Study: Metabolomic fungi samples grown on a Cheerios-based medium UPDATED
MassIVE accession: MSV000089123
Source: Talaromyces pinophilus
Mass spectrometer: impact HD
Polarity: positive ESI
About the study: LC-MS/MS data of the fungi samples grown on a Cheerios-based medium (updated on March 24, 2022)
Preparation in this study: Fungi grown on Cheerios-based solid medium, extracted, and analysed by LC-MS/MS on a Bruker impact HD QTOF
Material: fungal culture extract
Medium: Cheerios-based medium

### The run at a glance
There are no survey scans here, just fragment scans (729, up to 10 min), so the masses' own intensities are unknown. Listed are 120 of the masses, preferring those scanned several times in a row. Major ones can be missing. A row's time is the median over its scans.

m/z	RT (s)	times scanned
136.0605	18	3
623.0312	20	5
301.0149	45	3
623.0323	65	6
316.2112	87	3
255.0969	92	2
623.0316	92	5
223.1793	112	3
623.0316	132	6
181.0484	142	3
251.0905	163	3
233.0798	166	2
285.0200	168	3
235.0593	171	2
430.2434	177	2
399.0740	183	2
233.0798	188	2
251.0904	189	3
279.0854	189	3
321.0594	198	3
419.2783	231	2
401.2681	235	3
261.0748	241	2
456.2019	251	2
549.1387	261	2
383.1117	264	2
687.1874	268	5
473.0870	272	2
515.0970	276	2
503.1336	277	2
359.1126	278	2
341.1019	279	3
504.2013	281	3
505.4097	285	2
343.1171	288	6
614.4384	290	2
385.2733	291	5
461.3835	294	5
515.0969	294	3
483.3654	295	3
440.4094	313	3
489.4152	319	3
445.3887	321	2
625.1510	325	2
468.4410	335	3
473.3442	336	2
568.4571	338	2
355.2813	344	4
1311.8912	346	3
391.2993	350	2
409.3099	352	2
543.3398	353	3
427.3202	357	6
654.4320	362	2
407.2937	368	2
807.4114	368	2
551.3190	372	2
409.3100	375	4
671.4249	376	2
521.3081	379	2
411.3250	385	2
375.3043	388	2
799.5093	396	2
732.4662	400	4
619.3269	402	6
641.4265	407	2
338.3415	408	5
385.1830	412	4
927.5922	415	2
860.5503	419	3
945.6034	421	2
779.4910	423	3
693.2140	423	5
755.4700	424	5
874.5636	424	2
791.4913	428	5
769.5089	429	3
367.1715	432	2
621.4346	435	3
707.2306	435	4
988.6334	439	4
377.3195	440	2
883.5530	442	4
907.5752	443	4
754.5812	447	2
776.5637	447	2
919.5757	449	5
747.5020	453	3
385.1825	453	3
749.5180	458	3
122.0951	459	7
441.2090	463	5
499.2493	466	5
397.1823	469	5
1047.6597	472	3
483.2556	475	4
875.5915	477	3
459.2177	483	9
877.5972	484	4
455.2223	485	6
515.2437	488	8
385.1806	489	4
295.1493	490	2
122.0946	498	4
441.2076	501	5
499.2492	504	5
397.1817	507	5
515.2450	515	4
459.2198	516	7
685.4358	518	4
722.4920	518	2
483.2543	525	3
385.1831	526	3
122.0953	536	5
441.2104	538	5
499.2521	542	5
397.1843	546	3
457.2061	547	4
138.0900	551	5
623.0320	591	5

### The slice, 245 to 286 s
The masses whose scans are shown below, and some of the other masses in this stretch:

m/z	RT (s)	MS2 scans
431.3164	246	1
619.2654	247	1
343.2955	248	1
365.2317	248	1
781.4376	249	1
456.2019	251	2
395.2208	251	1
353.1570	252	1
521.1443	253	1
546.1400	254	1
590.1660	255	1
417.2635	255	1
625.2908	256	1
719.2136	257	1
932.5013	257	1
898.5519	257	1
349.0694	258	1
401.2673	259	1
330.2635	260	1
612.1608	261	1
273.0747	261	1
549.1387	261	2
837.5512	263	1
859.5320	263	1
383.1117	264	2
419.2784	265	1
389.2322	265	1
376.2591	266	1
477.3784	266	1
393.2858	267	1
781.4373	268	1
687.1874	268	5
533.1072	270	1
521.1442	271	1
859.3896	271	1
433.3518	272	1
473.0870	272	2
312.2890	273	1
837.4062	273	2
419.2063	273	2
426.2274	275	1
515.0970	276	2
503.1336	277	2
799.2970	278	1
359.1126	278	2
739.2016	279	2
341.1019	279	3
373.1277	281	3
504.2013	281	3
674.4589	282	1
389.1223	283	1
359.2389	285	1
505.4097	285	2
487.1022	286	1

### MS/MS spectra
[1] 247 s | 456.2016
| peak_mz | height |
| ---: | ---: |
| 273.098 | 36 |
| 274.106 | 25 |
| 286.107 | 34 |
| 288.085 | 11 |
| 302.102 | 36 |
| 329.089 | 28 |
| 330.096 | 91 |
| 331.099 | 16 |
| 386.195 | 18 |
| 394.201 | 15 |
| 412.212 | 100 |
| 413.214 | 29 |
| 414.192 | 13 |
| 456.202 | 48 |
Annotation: Losses from the precursor: CO2 to 412.212. Peaks explained: 412.212 C24H30NO5+, 330.096 C17H16NO6+. C25H30NO7+; most likely C25H29NO7 as [M+H]+. No structure assigned.
Possible structures for C25H29NO7 [M+H]+ (probability):
  CCCCCCCC(=O)C1=C2C=C3C=C(C=CC(=O)O)N(CCO)C=C3C(=O)C2(C)OC1=O (in silico) (0.13)
  not listed (0.87)

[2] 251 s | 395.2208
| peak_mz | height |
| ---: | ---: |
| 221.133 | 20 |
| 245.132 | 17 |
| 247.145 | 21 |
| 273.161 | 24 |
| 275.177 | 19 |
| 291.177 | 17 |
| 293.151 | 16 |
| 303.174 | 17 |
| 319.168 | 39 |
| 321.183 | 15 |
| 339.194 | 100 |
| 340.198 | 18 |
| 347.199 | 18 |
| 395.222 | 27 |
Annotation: Assigned ions: 347.199 C24H27O2+, 339.194 C22H27O3+, 319.168 C22H23O2+, 275.177 C21H23+, 273.161 C21H21+, 247.145 C19H19+. Best ion formula, uncertain: C25H31O4+.

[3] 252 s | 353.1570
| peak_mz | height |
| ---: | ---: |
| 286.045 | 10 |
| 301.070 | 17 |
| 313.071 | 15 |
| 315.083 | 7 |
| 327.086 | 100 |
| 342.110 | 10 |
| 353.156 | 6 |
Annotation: Best ion formula, uncertain: C16H26NaO7+. This scan alone may not settle the call. Some main peaks are unassigned, so the spectrum may be mixed.

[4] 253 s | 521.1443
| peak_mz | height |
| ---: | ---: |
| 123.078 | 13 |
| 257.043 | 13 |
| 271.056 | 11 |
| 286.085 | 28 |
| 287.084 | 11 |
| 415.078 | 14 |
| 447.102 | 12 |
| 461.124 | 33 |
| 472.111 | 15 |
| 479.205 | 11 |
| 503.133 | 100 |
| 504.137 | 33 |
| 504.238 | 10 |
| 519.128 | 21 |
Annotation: Losses from the precursor: H2O to 503.133, C2H4O2 to 461.124. Tentative formulas, best first: C29H21N4O6+, score 0.45. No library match.

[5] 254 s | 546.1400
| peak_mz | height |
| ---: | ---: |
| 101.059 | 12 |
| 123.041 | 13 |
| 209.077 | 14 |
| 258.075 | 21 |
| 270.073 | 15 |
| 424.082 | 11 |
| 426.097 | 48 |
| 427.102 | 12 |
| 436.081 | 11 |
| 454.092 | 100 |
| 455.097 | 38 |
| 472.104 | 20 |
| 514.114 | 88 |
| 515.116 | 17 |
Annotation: Losses from the precursor: CH4O to 514.114. No formula scored well. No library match.

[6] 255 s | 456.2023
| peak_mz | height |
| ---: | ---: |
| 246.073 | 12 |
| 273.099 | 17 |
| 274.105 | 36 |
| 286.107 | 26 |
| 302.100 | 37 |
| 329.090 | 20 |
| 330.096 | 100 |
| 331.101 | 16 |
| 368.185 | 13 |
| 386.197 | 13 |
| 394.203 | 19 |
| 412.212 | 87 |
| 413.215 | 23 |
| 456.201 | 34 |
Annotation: Losses from the precursor: CO2 to 412.212. Peaks explained: 330.096 C17H16NO6+, 302.100 C16H16NO5+, 274.105 C15H16NO4+. C25H30NO7+; most likely C25H29NO7 as [M+H]+. No structure assigned.
Possible structures for C25H29NO7 [M+H]+ (probability):
  CCCCCCCC(=O)C1=C2C=C3C=C(C=CC(=O)O)N(CCO)C=C3C(=O)C2(C)OC1=O (in silico) (0.13)
  not listed (0.87)

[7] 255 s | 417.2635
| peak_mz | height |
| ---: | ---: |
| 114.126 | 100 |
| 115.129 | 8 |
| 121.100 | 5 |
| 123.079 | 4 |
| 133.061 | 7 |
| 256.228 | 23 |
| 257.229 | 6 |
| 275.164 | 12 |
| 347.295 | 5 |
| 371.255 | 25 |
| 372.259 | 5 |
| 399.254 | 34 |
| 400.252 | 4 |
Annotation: Losses from the precursor: CH2O2 to 371.255. Small ions: 121.100 C9H13+, 114.126 C7H16N+. No formula scored well. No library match.

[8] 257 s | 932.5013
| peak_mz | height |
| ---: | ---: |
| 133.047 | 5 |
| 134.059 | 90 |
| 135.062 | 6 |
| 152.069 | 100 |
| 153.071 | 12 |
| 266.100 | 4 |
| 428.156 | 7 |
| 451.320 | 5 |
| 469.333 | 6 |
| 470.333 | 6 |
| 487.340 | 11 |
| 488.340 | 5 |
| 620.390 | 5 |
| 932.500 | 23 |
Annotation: Assigned product ions: 152.069 C8H10NO2+, 134.059 C8H8NO+. Tentatively monodeglucosyl avenacin A-1, CNc1ccccc1C(=O)OC1CC2(C)C(O)CC3(C)C4(C)CCC5C(C)(CO)C(OC6OCC(O)C(O)C6OC6OC(CO)C(O)C(O)C6O)CCC5(C)C4CC4OC43C2CC1(C)C=O or a related isomer (C49H73NO16, [M+H]+). Likely class: Prenol lipids.
Possible structures for C49H73NO16 [M+H]+ (probability):
  monodeglucosyl avenacin A-1, CNc1ccccc1C(=O)OC1CC2(C)C(O)CC3(C)C4(C)CCC5C(C)(CO)C(OC6OCC(O)C(O)C6OC6OC(CO)C(O)C(O)C6O)CCC5(C)C4CC4OC43C2CC1(C)C=O (0.13)
  CNc1ccccc1C(=O)OC1CC2(C)C(O)CC3(C)C4(C)CCC5C(C)(CO)C(OC6OCC(OC7OC(CO)C(O)C(O)C7O)C(O)C6O)CCC5(C)C4CC4OC43C2CC1(C)C=O (0.06)
  CNc1ccccc1C(=O)OC1CC2(C)C(O)CC3(C)C4(C)CCC5C(C)(C)C(OC6OCC(O)C(O)C6OC6OC(CO)C(O)C(O)C6O)CCC5(C)C4CC4OC43C2(O)CC1(C)C=O (in silico) (0.05)
  not listed (0.76)

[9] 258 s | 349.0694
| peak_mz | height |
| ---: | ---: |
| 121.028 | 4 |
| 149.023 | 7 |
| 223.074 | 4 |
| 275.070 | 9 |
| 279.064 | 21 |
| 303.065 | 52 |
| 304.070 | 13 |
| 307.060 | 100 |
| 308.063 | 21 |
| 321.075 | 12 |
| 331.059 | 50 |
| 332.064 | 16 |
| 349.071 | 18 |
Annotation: Fragment formulas: 331.059 C20H11O5+, 307.060 C18H11O5+, 303.065 C19H11O4+, 279.064 C17H11O4+. C20H13O6+; most likely C20H12O6 as [M+H]+. No structure assigned.
Possible structures for C20H12O6 [M+H]+ (probability):
  Sphaerolone, O=C1C=C2OC3(O)CC(=O)c4c(O)cccc4C3=C2c2cccc(O)c21 (0.05)
  8-acetyl-1,6,11-trihydroxytetracene-5,12-dione, CC(=O)c1ccc2c(O)c3c(c(O)c2c1)C(=O)c1cccc(O)c1C3=O (0.03)
  O=C1C2=C3C(=O)c4c(O)cccc4C3(O)CC2C(=O)c2c(O)cccc21 (0.03)
  not listed (0.89)

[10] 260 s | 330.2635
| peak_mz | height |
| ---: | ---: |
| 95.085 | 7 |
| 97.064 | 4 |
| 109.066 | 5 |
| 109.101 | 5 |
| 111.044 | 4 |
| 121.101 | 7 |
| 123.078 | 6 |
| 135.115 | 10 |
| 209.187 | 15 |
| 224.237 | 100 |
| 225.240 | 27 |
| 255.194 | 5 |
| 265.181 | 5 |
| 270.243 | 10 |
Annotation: Assigned product ions: 224.237 C15H30N+, 121.101 C9H13+, 95.085 C7H11+. Tentatively CCCCCCCCCCCCNC(C(=O)O)C(C)OC(C)=O or a related isomer (C18H35NO4, [M+H]+). Likely class: Carboxylic acids and derivatives.
Possible structures for C18H35NO4 [M+H]+ (probability):
  CCCCCCCCCCCCNC(C(=O)O)C(C)OC(C)=O (0.35)
  CCCCCCCCCCCCCNC(COC(C)=O)C(=O)O (0.11)
  CCCCCCCCCCCCCC(O)C(NC(C)=O)C(=O)O (in silico) (0.06)
  3-acetamido-2-hydroxyhexadecanoic acid, CCCCCCCCCCCCCC(NC(C)=O)C(O)C(=O)O (0.03)
  not listed (0.45)

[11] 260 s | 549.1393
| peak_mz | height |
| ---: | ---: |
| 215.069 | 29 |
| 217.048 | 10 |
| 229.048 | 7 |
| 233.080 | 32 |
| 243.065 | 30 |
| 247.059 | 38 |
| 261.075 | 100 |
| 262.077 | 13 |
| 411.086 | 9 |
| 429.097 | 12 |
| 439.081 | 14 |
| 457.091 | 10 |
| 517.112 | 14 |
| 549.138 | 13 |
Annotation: Losses from the precursor: CH4O to 517.112. Assigned ions: 261.075 C14H13O5+, 247.059 C13H11O5+, 243.065 C14H11O4+, 233.080 C13H13O4+. C29H25O11+; most likely C29H24O11 as [M+H]+. No structure assigned.
Possible structures for C29H24O11 [M+H]+ (probability):
  Talaromycesone A, COC12c3c(C)cc(O)c4c(=O)oc(O)c(c34)CC1C13COC(=O)c4c(O)cc(C)c(c41)C(=O)C2C3OC(C)=O (0.44)
  COC12c3c(C)cc(O)c4c3C(=C(O)C1C13COC(=O)c5c(O)cc(C)c(c51)C(=O)C2C3OC(C)=O)COC4=O (0.14)
  not listed (0.42)

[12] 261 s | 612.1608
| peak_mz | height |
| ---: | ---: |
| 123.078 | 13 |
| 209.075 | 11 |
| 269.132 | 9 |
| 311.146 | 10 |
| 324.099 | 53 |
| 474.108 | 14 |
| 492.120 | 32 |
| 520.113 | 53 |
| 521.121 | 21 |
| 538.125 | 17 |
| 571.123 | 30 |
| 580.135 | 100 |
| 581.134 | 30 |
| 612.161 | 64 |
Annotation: Losses from the precursor: CH4O to 580.135. No formula scored well. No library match.

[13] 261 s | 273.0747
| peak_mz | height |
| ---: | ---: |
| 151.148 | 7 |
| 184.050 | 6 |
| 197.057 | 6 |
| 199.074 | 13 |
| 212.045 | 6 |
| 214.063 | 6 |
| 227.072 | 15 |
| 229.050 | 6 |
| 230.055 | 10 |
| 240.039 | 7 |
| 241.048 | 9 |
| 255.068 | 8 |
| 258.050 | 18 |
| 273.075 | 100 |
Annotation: Losses from the precursor: CH4O to 241.048, C2H2O3 to 199.074. Peaks explained: 241.048 C14H9O4+, 199.074 C13H11O2+, 197.057 C13H9O2+. C15H13O5+; most likely C15H12O5 as [M+H]+. No structure assigned.

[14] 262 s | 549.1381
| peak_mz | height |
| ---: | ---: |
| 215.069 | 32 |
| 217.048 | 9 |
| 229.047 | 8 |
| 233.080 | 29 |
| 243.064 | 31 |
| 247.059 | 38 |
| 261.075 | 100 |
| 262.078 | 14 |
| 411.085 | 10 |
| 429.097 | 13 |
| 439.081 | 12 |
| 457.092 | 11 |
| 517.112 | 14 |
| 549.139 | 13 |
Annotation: Losses from the precursor: CH4O to 517.112. Fragments: 261.075 C14H13O5+, 247.059 C13H11O5+, 215.069 C13H11O3+. C29H25O11+; most likely C29H24O11 as [M+H]+. No structure assigned.
Possible structures for C29H24O11 [M+H]+ (probability):
  Talaromycesone A, COC12c3c(C)cc(O)c4c(=O)oc(O)c(c34)CC1C13COC(=O)c4c(O)cc(C)c(c41)C(=O)C2C3OC(C)=O (0.44)
  COC12c3c(C)cc(O)c4c3C(=C(O)C1C13COC(=O)c5c(O)cc(C)c(c51)C(=O)C2C3OC(C)=O)COC4=O (0.14)
  not listed (0.42)

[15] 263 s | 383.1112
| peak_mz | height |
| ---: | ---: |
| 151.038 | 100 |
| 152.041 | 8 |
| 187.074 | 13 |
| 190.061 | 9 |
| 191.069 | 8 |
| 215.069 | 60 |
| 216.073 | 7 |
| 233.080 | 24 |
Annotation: Fragment formulas: 233.080 C13H13O4+, 215.069 C13H11O3+, 187.074 C12H11O2+, 151.038 C8H7O3+. Tentatively mitorubrin, CC=CC1=CC2=CC(=O)C(C)(OC(=O)c3c(C)cc(O)cc3O)C(=O)C2=CO1 (C21H18O7, [M+H]+).
Possible structures (probability):
  mitorubrin, CC=CC1=CC2=CC(=O)C(C)(OC(=O)c3c(C)cc(O)cc3O)C(=O)C2=CO1 as [M+H]+ (0.56)
  Purpurquinone C, CC=CC1=CC2=CC(=O)C(C)(OC(=O)c3c(C)cc(O)cc3O)C(=O)C2(O)CO1 as [M+H-H2O]+ (0.03)
  Talaraculone F, Cc1cc(O)cc(O)c1C(=O)OC1C2=COC(C=CCO)=CC2=CC(=O)C1(C)O as [M+H-H2O]+ (0.03)
  not listed (0.38)

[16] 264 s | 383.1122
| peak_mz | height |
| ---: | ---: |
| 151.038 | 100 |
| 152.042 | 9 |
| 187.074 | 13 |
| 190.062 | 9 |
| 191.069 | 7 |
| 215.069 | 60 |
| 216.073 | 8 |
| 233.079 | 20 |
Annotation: Peaks explained: 215.069 C13H11O3+, 151.038 C8H7O3+. Tentatively mitorubrin, CC=CC1=CC2=CC(=O)C(C)(OC(=O)c3c(C)cc(O)cc3O)C(=O)C2=CO1 (C21H18O7, [M+H]+).
Possible structures (probability):
  mitorubrin, CC=CC1=CC2=CC(=O)C(C)(OC(=O)c3c(C)cc(O)cc3O)C(=O)C2=CO1 as [M+H]+ (0.55)
  Purpurquinone C, CC=CC1=CC2=CC(=O)C(C)(OC(=O)c3c(C)cc(O)cc3O)C(=O)C2(O)CO1 as [M+H-H2O]+ (0.03)
  Talaraculone F, Cc1cc(O)cc(O)c1C(=O)OC1C2=COC(C=CCO)=CC2=CC(=O)C1(C)O as [M+H-H2O]+ (0.03)
  not listed (0.39)

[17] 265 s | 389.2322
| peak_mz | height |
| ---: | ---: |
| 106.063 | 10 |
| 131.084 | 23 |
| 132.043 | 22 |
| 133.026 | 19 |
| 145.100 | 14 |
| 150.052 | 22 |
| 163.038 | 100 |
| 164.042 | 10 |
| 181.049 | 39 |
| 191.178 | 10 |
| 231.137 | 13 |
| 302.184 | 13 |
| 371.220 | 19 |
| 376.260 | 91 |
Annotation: Assigned product ions: 371.220 C23H31O4+, 181.049 C9H9O4+, 163.038 C9H7O3+, 145.100 C11H13+, 133.026 C8H5O2+, 131.084 C10H11+. C23H33O5+; most likely C23H32O5 as [M+H]+. No structure assigned.
Possible structures for C23H32O5 [M+H]+ (probability):
  Mer-NF5003E, CC1CCC2C(C)(C)C(O)CCC2(C)C12Cc1c(O)cc(CO)c(C=O)c1O2 (0.10)
  Myrothecisin D, CC1CCC2C(=CCC(O)C2(C)C)C1(C)Cc1c(O)cc(CO)c(C=O)c1O (0.09)
  CC1CCC2C(C)(C)C(O)CCC2(C)C12Cc1c(cc(CO)c(C=O)c1O)O2 (0.09)
  not listed (0.72)

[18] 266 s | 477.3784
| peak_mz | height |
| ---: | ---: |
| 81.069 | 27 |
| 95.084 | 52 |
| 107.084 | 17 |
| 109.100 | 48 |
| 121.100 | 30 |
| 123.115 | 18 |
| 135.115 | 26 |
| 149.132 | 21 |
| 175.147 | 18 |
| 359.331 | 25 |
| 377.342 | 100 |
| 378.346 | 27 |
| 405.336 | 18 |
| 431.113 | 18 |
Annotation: Peaks explained: 359.331 C25H43O+, 135.115 C10H15+, 121.100 C9H13+, 109.100 C8H13+, 95.084 C7H11+, 81.069 C6H9+. C26H53O7+; most likely C26H52O7 as [M+H]+. No structure assigned.

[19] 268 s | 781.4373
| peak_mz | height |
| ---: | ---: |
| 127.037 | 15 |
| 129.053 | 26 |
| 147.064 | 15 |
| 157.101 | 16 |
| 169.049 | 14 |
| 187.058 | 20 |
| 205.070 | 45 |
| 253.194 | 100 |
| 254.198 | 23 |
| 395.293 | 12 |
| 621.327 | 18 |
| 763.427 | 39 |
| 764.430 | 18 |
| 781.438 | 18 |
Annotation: Peaks explained: 253.194 C19H25+, 205.070 C8H13O6+, 187.058 C8H11O5+, 157.101 C12H13+, 147.064 C6H11O4+, 129.053 C6H9O3+. C41H65O14+; most likely C41H64O14 as [M+H]+. No structure assigned. Likely class: Steroids and steroid derivatives.

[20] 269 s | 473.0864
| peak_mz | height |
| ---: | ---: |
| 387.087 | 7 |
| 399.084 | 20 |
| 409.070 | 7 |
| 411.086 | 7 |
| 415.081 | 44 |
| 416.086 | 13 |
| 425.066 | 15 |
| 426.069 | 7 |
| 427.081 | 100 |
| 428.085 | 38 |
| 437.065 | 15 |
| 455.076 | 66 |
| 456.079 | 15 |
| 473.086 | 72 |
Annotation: Assigned ions: 455.076 C26H15O8+, 427.081 C25H15O7+, 411.086 C25H15O6+, 409.070 C25H13O6+, 399.084 C24H15O6+. C26H17O9+; most likely C26H16O9 as [M+H]+. No structure assigned.

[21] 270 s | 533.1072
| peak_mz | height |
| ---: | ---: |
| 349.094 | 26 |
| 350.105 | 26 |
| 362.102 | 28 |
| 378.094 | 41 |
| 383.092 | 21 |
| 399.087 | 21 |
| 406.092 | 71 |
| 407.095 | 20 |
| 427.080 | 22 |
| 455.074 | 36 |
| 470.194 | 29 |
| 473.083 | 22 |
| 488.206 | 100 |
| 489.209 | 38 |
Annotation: Losses from the precursor: C2H4O2 to 473.083. Best ion formula, uncertain: C28H21O11+. Another ion of the same compound would help confirm this.

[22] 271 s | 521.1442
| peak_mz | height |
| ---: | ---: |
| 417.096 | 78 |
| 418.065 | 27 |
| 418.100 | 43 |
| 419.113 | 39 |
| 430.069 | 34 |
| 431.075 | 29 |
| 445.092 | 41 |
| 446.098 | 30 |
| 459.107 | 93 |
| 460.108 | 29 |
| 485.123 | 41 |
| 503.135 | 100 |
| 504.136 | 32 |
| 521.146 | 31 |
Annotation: Losses from the precursor: 2 H2O to 485.123. No formula scored well. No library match.

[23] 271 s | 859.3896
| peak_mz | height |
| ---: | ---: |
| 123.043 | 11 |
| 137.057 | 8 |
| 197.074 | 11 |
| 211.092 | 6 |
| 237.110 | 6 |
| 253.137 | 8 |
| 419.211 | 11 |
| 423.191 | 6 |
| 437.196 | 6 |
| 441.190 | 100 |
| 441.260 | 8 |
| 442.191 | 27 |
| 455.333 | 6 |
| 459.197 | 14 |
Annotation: Best ion formula, uncertain: C46H60NaO14+. Another ion of the same compound would help confirm this.

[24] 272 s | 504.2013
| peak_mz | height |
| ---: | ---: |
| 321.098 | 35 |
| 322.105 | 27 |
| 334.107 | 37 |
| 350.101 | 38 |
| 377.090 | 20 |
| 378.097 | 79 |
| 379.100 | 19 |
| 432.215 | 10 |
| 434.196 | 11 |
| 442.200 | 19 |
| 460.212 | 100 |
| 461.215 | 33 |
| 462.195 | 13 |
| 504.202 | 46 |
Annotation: Losses from the precursor: CO2 to 460.212. No formula scored well. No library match.

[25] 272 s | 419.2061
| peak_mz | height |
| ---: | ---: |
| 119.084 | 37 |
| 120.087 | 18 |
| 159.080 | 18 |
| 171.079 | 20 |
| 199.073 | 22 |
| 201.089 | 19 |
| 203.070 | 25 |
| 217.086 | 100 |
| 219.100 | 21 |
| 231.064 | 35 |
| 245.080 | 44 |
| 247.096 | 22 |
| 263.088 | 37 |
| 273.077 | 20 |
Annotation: C23H31O7+; most likely C23H30O7 as [M+H]+. No structure assigned. This scan alone may not settle the call.
Possible structures for C23H30O7 [M+H]+ (probability):
  Sequoiamonascin B, CCCCCCCC(O)C1C(=O)OC2(C)C(=O)C3=C(CC12)CC1(C=CC(=O)O1)OC3 (0.15)
  Sequoiamonascin C, CCCCCCCC(O)C1C(=O)OC2(C)C(=O)C3=C(C=C(C=CC(=O)O)OC3)CC12 (0.10)
  not listed (0.75)

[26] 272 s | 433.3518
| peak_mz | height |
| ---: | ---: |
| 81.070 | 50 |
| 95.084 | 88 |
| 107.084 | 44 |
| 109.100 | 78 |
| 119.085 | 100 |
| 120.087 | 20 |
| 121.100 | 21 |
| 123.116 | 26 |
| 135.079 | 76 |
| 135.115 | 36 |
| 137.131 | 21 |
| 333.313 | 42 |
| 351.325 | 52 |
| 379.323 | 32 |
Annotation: Best ion formula, uncertain: C24H49O6+. This scan alone may not settle the call.

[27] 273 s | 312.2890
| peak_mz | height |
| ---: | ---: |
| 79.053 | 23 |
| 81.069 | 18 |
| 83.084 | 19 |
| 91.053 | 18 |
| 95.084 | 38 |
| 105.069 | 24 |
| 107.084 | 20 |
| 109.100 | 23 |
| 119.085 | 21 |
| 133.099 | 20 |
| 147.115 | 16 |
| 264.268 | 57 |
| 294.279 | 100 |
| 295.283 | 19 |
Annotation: Fragments: 264.268 C18H34N+, 95.084 C7H11+. Composition C19H38NO2+; not identified further.

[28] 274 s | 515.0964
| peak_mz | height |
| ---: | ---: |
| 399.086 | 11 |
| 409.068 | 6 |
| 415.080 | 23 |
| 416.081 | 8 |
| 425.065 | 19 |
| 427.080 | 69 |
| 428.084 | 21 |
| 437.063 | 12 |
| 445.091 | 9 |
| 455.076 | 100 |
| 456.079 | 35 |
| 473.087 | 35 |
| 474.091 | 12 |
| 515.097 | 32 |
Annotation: Losses from the precursor: C2H4O2 to 455.076. Peaks explained: 455.076 C26H15O8+, 427.080 C25H15O7+, 425.065 C25H13O7+, 415.080 C24H15O7+. C28H19O10+; most likely C28H18O10 as [M+H]+. No structure assigned.
Possible structures for C28H18O10 [M+H]+ (probability):
  CC(=O)OC1C2C(=O)c3c(C)cc(O)c4c3C1(COC4=O)C1=C2c2c(C)cc(O)c3c(=O)occ(c23)C1=O (in silico) (0.06)
  CC(=O)OC1C2C(=O)c3c(C)cc(O)c4c3C1(COC4=O)c1c2c2c(C)cc(=O)c3coc(O)c(c1=O)c23 (in silico) (0.05)
  not listed (0.89)

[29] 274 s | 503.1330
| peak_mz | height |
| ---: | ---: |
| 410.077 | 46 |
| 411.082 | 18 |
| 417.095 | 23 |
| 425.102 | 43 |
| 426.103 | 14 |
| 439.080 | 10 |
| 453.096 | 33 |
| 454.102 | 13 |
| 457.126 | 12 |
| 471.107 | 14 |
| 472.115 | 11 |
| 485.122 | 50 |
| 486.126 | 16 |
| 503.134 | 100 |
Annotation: Losses from the precursor: H2O to 485.122, CH2O2 to 457.126. Fragments: 485.122 C28H21O8+, 453.096 C27H17O7+, 425.102 C26H17O6+. C28H23O9+; most likely C28H22O9 as [M+H]+. No structure assigned.
Possible structures for C28H22O9 [M+H]+ (probability):
  Hexaricin G, COc1c2c(c(O)c3c1C(=O)c1c(O)cccc1C3=O)-c1c(cc3c(c1O)C(=O)OC(C)(OC)C3)CC2 (0.31)
  not listed (0.69)

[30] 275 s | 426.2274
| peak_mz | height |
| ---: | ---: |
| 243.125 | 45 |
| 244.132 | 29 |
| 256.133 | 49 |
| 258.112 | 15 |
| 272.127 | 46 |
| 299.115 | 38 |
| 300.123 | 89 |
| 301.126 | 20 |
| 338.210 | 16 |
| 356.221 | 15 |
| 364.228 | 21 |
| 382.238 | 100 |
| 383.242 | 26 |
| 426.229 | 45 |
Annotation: Assigned ions: 300.123 C17H18NO4+, 272.127 C16H18NO3+, 256.133 C16H18NO2+, 244.132 C15H18NO2+. Composition C25H32NO5+; not identified further.

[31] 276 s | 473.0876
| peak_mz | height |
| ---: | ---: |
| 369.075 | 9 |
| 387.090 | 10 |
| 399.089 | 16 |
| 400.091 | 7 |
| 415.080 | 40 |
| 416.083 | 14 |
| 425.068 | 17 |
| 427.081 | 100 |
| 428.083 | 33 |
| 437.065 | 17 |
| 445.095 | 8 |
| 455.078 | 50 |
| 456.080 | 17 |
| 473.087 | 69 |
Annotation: Fragments: 427.081 C25H15O7+, 415.080 C24H15O7+, 369.075 C23H13O5+. C26H17O9+; most likely C26H16O9 as [M+H]+. No structure assigned.

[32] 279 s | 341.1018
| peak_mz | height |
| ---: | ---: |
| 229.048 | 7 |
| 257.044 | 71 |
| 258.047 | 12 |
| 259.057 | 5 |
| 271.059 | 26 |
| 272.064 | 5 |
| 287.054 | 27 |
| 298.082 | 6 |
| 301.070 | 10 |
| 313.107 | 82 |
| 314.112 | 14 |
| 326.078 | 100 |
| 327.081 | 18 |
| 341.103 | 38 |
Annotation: Fragments: 301.070 C16H13O6+, 287.054 C15H11O6+, 271.059 C15H11O5+, 259.057 C14H11O5+, 257.044 C14H9O5+, 229.048 C13H9O4+. Composition C19H17O6+; not identified further.

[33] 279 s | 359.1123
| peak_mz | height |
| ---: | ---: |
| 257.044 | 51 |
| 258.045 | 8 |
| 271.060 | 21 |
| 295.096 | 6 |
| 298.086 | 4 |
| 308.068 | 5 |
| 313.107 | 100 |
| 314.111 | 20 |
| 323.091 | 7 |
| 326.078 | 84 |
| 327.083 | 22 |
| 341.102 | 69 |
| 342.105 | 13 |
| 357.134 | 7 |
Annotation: Losses from the precursor: CH2O2 to 313.107. Best ion formula, uncertain: C19H19O7+. This scan alone may not settle the call.

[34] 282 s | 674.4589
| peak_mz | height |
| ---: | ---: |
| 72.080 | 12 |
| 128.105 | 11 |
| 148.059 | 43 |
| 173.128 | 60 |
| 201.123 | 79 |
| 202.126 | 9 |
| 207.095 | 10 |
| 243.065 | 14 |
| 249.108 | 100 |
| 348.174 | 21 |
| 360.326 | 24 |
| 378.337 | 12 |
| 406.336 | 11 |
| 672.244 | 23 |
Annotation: Small ions: 72.080 C4H10N+. No formula scored well. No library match.

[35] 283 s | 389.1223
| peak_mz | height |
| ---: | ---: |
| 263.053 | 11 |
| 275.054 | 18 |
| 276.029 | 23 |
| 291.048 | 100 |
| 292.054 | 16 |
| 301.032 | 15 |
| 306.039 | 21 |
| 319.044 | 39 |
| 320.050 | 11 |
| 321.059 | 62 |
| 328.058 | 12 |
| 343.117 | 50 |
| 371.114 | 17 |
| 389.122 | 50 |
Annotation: Assigned ions: 343.117 C19H19O6+, 321.059 C15H13O8+, 319.044 C15H11O8+, 291.048 C14H11O7+. C20H21O8+; most likely C20H20O8 as [M+H]+. No structure assigned.

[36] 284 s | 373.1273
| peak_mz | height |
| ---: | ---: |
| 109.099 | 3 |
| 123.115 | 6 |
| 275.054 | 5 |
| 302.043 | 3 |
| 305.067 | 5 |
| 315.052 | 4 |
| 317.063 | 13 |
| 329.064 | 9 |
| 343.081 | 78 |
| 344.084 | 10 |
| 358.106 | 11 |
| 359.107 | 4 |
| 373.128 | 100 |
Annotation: Fragment formulas: 343.081 C18H15O7+, 329.064 C17H13O7+, 317.063 C16H13O7+, 275.054 C14H11O6+, 123.115 C9H15+. C20H21O7+; most likely C20H20O7 as [M+H]+. No structure assigned.

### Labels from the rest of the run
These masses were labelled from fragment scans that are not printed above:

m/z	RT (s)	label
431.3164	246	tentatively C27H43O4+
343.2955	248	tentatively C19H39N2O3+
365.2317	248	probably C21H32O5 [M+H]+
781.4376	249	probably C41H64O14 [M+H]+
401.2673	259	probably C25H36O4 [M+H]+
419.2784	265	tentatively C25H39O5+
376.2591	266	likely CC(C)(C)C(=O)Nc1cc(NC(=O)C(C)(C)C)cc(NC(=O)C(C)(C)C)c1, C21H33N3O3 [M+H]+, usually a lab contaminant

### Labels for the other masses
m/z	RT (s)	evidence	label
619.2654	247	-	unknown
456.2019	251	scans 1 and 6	probably C25H29NO7 [M+H]+
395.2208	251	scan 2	tentatively C25H31O4+
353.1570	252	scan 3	tentatively C16H26NaO7+ (the spectrum may be mixed)
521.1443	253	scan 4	unknown
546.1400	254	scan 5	unknown
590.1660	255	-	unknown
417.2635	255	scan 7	unknown
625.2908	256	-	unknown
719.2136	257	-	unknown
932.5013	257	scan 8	tentatively monodeglucosyl avenacin A-1 or an isomer, C49H73NO16 [M+H]+
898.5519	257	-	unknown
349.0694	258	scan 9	probably C20H12O6 [M+H]+
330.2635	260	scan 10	tentatively CCCCCCCCCCCCNC(C(=O)O)C(C)OC(C)=O or an isomer, C18H35NO4 [M+H]+
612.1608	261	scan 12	unknown
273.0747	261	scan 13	probably C15H12O5 [M+H]+
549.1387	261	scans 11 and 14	probably C29H24O11 [M+H]+
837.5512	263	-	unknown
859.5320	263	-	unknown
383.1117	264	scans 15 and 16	tentatively mitorubrin, C21H18O7 [M+H]+
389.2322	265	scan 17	probably C23H32O5 [M+H]+
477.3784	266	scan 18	probably C26H52O7 [M+H]+
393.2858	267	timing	probably [M+NH4]+ of the molecule that gives 376.2591 (C21H33N3O3), usually a lab contaminant
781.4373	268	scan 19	probably C41H64O14 [M+H]+
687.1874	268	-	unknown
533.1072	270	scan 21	tentatively C28H21O11+
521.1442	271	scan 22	unknown
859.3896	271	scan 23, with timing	probably [2M+Na]+ of the molecule that gives 419.2063 (C23H30O7)
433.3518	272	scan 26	tentatively C24H49O6+
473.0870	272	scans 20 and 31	probably C26H16O9 [M+H]+
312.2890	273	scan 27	C19H38NO2+
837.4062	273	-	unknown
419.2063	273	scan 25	probably C23H30O7 [M+H]+
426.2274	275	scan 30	C25H32NO5+
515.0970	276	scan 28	probably C28H18O10 [M+H]+
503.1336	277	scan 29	probably C28H22O9 [M+H]+
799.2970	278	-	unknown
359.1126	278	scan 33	tentatively C19H19O7+
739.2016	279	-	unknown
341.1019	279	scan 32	C19H17O6+
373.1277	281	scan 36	probably C20H20O7 [M+H]+
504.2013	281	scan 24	unknown
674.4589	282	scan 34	unknown
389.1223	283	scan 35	probably C20H20O8 [M+H]+
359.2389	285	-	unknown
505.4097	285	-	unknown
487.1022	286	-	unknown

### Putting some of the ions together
- At 266 s, 2 masses probably come from one molecule, likely CC(C)(C)C(=O)Nc1cc(NC(=O)C(C)(C)C)cc(NC(=O)C(C)(C)C)c1 (C21H33N3O3), usually a lab contaminant: 376.2591 [M+H]+ and 393.2858 [M+NH4]+.
- At 273 s, 2 masses probably come from one molecule, C23H30O7: 419.2063 [M+H]+ and 859.3896 [2M+Na]+.